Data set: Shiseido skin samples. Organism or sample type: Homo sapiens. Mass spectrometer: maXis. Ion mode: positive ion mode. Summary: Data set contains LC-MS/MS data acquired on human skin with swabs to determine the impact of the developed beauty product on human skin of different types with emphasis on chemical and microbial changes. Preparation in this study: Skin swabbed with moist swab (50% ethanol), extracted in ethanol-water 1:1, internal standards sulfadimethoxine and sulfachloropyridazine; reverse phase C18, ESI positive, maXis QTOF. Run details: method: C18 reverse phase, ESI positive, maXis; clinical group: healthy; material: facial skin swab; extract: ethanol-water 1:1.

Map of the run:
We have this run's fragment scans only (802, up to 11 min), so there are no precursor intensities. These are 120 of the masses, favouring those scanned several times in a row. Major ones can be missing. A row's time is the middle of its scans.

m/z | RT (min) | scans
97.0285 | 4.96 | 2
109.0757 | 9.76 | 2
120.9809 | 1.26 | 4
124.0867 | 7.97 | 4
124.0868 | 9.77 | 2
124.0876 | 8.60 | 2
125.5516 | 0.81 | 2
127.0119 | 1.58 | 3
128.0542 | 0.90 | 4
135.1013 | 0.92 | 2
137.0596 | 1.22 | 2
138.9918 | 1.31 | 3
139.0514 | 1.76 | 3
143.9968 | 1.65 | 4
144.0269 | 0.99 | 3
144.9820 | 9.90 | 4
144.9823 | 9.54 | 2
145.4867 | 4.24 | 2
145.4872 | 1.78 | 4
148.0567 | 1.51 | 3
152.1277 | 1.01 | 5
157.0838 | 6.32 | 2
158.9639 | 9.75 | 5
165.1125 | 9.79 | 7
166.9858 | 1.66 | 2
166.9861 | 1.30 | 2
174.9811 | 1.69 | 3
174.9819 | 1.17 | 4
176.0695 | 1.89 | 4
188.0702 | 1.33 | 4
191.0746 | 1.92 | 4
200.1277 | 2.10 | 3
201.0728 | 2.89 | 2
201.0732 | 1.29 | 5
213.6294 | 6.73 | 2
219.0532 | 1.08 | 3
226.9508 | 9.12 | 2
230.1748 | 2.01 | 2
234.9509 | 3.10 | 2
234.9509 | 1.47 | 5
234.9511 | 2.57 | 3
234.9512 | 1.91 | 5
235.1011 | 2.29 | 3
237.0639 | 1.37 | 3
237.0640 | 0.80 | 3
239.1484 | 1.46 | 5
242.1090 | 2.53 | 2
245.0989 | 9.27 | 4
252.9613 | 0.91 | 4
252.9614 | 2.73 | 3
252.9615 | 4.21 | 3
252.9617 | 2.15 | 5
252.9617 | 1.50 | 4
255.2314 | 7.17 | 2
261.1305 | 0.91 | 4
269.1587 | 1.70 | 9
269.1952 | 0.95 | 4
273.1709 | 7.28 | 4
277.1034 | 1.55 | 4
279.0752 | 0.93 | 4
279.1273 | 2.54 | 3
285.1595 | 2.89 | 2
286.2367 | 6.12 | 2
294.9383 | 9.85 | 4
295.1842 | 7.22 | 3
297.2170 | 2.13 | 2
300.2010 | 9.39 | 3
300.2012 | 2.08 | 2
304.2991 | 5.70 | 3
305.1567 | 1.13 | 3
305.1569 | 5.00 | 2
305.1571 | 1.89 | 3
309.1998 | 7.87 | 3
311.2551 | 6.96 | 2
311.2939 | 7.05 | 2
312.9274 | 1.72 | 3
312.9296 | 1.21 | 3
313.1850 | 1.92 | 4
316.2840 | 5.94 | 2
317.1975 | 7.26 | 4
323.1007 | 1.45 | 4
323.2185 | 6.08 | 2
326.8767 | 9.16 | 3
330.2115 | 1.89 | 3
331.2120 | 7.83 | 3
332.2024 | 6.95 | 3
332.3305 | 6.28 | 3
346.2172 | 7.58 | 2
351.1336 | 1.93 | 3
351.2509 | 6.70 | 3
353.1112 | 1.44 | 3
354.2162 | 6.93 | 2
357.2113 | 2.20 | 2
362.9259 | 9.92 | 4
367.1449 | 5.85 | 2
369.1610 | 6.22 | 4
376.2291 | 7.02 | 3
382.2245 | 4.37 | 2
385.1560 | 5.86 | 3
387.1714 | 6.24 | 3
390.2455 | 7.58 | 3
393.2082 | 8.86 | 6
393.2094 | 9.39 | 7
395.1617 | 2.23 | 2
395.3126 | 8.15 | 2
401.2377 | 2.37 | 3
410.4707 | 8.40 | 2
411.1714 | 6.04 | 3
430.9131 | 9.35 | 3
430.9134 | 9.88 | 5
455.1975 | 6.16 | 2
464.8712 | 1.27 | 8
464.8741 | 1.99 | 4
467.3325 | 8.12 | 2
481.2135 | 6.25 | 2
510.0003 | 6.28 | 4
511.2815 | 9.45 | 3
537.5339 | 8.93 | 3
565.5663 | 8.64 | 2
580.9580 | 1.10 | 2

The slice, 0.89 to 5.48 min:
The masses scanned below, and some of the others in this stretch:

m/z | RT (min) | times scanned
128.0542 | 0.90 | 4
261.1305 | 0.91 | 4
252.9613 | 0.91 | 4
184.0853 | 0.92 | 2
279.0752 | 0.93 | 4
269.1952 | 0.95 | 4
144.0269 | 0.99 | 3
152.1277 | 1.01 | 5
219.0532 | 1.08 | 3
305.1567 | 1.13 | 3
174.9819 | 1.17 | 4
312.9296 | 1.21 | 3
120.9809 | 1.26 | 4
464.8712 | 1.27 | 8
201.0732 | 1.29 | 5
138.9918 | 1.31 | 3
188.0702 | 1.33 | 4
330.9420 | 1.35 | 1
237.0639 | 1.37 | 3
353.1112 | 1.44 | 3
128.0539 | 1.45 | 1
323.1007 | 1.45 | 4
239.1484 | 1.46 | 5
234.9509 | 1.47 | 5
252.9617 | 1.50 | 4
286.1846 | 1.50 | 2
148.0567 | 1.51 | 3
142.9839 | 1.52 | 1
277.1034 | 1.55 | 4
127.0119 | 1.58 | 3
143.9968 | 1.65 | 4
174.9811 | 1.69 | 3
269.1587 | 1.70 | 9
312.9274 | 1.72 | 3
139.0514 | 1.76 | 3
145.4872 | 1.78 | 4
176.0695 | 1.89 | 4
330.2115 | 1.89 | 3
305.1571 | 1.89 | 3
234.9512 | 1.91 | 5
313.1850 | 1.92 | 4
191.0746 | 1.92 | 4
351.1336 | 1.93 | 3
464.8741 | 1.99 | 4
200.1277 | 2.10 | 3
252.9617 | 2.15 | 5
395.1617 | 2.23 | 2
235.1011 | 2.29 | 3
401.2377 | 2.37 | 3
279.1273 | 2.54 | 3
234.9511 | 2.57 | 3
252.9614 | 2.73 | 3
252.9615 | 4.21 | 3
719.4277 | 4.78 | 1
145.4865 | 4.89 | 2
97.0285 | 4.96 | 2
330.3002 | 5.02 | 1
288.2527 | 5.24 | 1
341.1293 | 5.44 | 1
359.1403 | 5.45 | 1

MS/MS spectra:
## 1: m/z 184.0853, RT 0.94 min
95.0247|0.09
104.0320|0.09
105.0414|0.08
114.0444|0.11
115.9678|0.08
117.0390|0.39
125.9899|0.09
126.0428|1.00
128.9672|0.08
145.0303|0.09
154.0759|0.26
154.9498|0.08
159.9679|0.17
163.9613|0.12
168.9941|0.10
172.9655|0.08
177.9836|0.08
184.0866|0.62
Neutral losses: CH2O to 154.0759.

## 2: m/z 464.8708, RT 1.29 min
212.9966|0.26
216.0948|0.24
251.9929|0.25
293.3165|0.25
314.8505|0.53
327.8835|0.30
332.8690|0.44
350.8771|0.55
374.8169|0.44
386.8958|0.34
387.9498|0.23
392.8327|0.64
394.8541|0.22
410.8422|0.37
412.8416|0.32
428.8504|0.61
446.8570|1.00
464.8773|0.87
Neutral losses: H2O to 446.8570, 2 H2O to 428.8504, 3 H2O to 410.8422.

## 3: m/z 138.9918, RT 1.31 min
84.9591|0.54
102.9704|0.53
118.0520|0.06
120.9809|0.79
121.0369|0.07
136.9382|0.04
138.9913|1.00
Reads as calcium adduct ion (CaCH7O5+). Estimated probability 0.79.

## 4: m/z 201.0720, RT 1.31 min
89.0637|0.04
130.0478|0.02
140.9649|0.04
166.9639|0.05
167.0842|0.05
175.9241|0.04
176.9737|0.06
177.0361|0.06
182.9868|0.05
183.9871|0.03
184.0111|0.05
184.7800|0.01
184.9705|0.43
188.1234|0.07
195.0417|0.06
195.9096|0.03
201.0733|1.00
Likely inorganic or metal-containing ion. A better scan would help confirm this. Estimated probability 0.78.

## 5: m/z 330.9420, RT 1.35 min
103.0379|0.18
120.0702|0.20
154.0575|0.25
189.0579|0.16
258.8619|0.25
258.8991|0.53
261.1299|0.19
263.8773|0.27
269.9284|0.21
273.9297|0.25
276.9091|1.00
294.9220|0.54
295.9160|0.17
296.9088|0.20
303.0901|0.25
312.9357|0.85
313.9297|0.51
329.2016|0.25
Neutral losses: 2 H2O to 294.9220, 3 H2O to 276.9091. Small ions: 103.0379 C4H7O3+.

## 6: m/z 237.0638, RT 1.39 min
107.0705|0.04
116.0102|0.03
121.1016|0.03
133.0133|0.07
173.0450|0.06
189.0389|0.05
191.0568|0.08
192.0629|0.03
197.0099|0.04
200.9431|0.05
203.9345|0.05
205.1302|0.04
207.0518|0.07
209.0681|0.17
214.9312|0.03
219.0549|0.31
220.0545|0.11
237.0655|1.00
Ion formula probably C14H9N2O2+. A better scan would help confirm this.

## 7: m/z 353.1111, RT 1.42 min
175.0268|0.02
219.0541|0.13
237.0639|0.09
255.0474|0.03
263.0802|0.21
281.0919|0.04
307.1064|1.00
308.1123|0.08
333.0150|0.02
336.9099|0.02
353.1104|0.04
Ion formula probably C19H17N2O5+. A better scan would help confirm this. Estimated probability 0.71.
Peak assignments:
  353.1104 C19H17N2O5+ precursor
  307.1064 C18H15N2O3+ loss of CH2O2
  281.0919 C16H13N2O3+ loss of C3H4O2
  263.0802 C16H11N2O2+ loss of C3H6O3

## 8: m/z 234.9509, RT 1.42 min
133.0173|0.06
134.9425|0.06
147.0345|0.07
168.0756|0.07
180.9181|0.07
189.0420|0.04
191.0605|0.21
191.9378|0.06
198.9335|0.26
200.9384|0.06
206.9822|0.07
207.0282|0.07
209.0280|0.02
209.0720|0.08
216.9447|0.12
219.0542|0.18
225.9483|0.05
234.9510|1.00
Likely inorganic or metal-containing ion. A better scan would help confirm this. Estimated probability 0.78.

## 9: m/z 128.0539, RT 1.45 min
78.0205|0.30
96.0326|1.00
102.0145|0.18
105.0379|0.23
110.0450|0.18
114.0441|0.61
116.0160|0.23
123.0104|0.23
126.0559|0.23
Ion formula probably C6H10NS+. A better scan would help confirm this. Much of the strong signal is not assigned to this ion.

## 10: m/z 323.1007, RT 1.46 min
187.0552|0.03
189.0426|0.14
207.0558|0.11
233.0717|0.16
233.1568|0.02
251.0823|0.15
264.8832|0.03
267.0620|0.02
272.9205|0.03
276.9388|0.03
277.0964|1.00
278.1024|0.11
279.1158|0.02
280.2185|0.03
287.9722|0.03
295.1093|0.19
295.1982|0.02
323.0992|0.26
Ion formula probably C18H15N2O4+. A better scan would help confirm this. Estimated probability 0.69.
Peak assignments:
  323.0992 C18H15N2O4+ precursor
  295.1093 C17H15N2O3+ loss of CO
  277.0964 C17H13N2O2+ loss of CH2O2
  251.0823 C15H11N2O2+ loss of C3H4O2
  233.0717 C15H9N2O+ loss of C3H6O3
  207.0558 C13H7N2O+

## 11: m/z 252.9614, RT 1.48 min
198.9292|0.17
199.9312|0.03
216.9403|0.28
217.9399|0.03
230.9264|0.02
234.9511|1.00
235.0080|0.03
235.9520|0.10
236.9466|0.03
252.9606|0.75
Likely inorganic or metal-containing ion. Estimated probability 0.80.

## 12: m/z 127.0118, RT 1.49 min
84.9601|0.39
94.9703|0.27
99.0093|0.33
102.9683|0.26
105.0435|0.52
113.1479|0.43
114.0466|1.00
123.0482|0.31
Likely inorganic or metal-containing ion. A better scan would help confirm this. Estimated probability 0.69.

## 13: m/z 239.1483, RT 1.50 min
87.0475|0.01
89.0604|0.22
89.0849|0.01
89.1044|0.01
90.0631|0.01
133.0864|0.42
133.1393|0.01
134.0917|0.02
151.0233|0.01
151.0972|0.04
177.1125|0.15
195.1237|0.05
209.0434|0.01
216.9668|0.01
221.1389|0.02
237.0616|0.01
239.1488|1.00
Likely pentaethylene glycol, OCCOCCOCCOCCOCCO (C10H22O6, [M+H]+). Estimated probability 0.86.
Structure candidates for C10H22O6 [M+H]+, most likely first:
  0.86 pentaethylene glycol, OCCOCCOCCOCCOCCO
  0.14 something else
Peak assignments:
  239.1488 C10H23O6+ precursor
  221.1389 C10H21O5+ loss of H2O
  195.1237 C8H19O5+ loss of C2H4O
  177.1125 C8H17O4+ (piece *CCOCCOCCOCCO)
  151.0972 C6H15O4+ (piece *OCCOCCOCCO)
  133.0864 C6H13O3+ (piece *CCOCCOCCO)
  89.0604 C4H9O2+ (piece *CCOCCO)

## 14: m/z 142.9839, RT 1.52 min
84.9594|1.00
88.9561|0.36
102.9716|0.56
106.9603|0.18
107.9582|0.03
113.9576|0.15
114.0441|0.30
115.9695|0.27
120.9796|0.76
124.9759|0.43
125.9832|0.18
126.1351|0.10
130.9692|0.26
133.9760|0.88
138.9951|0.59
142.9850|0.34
Likely inorganic or metal-containing ion. Estimated probability 0.80.

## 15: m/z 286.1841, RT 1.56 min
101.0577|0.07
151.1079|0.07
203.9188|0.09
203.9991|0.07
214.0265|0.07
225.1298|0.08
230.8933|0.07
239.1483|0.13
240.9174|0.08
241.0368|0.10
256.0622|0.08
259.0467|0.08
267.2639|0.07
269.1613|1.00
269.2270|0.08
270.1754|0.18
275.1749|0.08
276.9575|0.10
Ion C11H28NO7+, likely [M+NH4]+ of C11H24O7; structure open. A better scan would help confirm this. Estimated probability 0.85.
Structure candidates for C11H24O7 [M+NH4]+, most likely first:
  0.11 2-[2-[2,3-bis(2-hydroxyethoxy)propoxy]ethoxy]ethanol, OCCOCCOCC(COCCO)OCCO
  0.11 1,3-bis[2-(2-hydroxyethoxy)ethoxy]propan-2-ol, OCCOCCOCC(O)COCCOCCO
  0.06 OCCOCC(CO)(COCCO)COCCO
  0.05 COCC(CO)(CO)COCC(CO)(CO)CO
  0.67 something else
Peak assignments:
  269.1613 C11H25O7+ loss of NH3
  239.1483 C10H23O6+ loss of CH5NO

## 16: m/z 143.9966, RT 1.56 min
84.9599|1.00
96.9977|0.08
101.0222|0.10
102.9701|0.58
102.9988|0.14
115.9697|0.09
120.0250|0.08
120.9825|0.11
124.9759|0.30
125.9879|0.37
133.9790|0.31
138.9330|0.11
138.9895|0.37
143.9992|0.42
Likely inorganic or metal-containing ion. Estimated probability 0.80.

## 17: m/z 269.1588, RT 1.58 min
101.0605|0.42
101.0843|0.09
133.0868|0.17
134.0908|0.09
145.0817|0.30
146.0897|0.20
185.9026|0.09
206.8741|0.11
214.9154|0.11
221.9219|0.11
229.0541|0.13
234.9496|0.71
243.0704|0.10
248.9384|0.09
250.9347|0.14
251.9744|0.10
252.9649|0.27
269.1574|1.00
Ion formula probably C11H25O7+. A better scan would help confirm this. Much of the strong signal is not assigned to this ion.

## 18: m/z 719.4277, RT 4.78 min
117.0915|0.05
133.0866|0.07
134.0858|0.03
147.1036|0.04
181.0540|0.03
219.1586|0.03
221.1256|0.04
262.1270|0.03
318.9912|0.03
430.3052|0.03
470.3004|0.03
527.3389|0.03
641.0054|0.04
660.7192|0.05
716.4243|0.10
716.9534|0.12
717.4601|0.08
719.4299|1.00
No annotation.

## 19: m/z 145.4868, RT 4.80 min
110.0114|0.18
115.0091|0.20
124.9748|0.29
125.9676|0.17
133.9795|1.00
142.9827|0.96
Likely inorganic or metal-containing ion. Estimated probability 0.80.

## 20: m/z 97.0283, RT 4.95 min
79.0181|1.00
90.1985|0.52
Ion formula probably C5H5O2+. A better scan would help confirm this. Estimated probability 0.77.
Peak assignments:
  79.0181 C5H3O+ loss of H2O

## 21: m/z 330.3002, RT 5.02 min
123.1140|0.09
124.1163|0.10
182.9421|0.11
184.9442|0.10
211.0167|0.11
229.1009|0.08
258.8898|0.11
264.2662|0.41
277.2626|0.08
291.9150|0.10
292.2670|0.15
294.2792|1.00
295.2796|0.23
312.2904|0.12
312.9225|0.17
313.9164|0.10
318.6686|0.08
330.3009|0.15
Ion formula probably C19H40NO3+. Estimated probability 0.86.
Peak assignments:
  330.3009 C19H40NO3+ precursor
  312.2904 C19H38NO2+ loss of H2O
  294.2792 C19H36NO+ loss of 2 H2O
  264.2662 C18H34N+

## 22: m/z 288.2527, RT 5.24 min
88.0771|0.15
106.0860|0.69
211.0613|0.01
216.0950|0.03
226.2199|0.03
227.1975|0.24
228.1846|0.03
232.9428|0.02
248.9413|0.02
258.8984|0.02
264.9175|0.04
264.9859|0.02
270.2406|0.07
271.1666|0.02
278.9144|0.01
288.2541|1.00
Tentatively Lauryl diethanolamide, CCCCCCCCCCCC(=O)N(CCO)CCO or a related isomer (C16H33NO3, [M+H]+). A better scan would help confirm this. Estimated probability 0.55.
Structure candidates for C16H33NO3 [M+H]+, most likely first:
  0.35 Lauryl diethanolamide, CCCCCCCCCCCC(=O)N(CCO)CCO
  0.65 something else
Peak assignments:
  288.2541 C16H34NO3+ precursor
  270.2406 C16H32NO2+ loss of H2O
  106.0860 C4H12NO2+
  88.0771 C4H10NO+

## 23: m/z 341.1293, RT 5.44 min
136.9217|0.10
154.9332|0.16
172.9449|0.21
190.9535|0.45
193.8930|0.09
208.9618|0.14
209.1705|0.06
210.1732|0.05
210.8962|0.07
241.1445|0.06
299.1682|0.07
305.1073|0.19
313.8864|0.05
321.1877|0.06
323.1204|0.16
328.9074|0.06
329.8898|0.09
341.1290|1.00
Neutral losses: H2O to 323.1204, 2 H2O to 305.1073.

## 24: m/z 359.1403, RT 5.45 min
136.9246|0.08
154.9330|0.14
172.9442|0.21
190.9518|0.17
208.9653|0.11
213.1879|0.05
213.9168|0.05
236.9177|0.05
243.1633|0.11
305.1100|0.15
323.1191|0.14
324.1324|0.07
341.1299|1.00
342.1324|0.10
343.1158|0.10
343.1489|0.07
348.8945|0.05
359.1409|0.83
Ion formula probably C22H19N2O3+. Another ion of the same compound would help confirm this. Estimated probability 0.55.
Peak assignments:
  359.1409 C22H19N2O3+ precursor
  341.1299 C22H17N2O2+ loss of H2O
  323.1191 C22H15N2O+ loss of 2 H2O
  305.1100 C22H13N2+ loss of 3 H2O

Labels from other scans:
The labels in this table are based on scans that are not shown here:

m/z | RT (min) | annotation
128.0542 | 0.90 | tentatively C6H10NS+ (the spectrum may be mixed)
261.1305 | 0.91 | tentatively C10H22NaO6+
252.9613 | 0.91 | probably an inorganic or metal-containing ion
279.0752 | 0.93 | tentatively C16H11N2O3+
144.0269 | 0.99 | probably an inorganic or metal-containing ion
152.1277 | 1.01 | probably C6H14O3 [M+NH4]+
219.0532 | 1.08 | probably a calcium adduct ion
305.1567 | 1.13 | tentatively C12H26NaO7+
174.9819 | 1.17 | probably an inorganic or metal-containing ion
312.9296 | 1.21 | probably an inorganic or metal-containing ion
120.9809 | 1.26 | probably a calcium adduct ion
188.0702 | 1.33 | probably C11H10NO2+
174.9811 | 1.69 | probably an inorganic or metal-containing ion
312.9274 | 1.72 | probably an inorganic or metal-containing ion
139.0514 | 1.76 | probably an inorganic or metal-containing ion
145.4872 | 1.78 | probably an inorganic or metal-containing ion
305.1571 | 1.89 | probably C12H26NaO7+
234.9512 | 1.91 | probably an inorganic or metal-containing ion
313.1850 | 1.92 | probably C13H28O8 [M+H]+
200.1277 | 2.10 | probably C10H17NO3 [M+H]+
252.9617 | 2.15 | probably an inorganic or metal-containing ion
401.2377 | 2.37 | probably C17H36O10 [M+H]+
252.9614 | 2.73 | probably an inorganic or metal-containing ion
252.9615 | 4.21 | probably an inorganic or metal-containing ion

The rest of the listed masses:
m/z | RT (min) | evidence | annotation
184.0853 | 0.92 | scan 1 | not assigned
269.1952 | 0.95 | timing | probably [2M+H]+ of the molecule that gives 152.1277 (C6H14O3)
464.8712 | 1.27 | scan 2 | not assigned
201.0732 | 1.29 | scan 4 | probably an inorganic or metal-containing ion
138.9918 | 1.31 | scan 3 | probably a calcium adduct ion
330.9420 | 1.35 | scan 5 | not assigned
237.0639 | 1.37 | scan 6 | tentatively C14H9N2O2+
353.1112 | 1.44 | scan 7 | tentatively C19H17N2O5+
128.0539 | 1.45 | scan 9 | tentatively C6H10NS+ (the spectrum may be mixed)
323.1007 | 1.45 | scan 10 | tentatively C18H15N2O4+
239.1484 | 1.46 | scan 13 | likely pentaethylene glycol, C10H22O6 [M+H]+, usually a lab contaminant
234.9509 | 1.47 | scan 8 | probably an inorganic or metal-containing ion
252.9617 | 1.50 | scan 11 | probably an inorganic or metal-containing ion
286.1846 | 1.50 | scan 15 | probably C11H24O7 [M+NH4]+
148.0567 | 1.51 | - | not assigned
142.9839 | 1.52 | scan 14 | probably an inorganic or metal-containing ion
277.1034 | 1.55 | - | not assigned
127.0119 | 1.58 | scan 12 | probably an inorganic or metal-containing ion
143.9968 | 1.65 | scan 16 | probably an inorganic or metal-containing ion
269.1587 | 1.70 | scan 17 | tentatively C11H25O7+ (the spectrum may be mixed)
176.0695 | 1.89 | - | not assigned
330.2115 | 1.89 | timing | probably [M+NH4]+ of the molecule that gives 313.1850 (C13H28O8)
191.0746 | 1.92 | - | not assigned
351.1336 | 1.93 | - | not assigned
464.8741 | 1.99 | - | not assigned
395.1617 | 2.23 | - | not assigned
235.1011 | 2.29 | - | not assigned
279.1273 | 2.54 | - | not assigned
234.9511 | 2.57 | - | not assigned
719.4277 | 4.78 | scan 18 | not assigned
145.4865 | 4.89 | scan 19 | probably an inorganic or metal-containing ion
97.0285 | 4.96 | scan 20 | tentatively C5H5O2+
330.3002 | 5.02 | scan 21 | tentatively C19H40NO3+
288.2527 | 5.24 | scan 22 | tentatively Lauryl diethanolamide or an isomer, C16H33NO3 [M+H]+, usually a lab contaminant
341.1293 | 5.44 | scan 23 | not assigned
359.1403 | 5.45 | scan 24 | tentatively C22H19N2O3+

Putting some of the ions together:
- At 1.01 min, 2 masses probably come from one molecule, C6H14O3: 152.1277 [M+NH4]+ and 269.1952 [2M+H]+.
- At 1.92 min, 2 masses probably come from one molecule, C13H28O8: 313.1850 [M+H]+ and 330.2115 [M+NH4]+.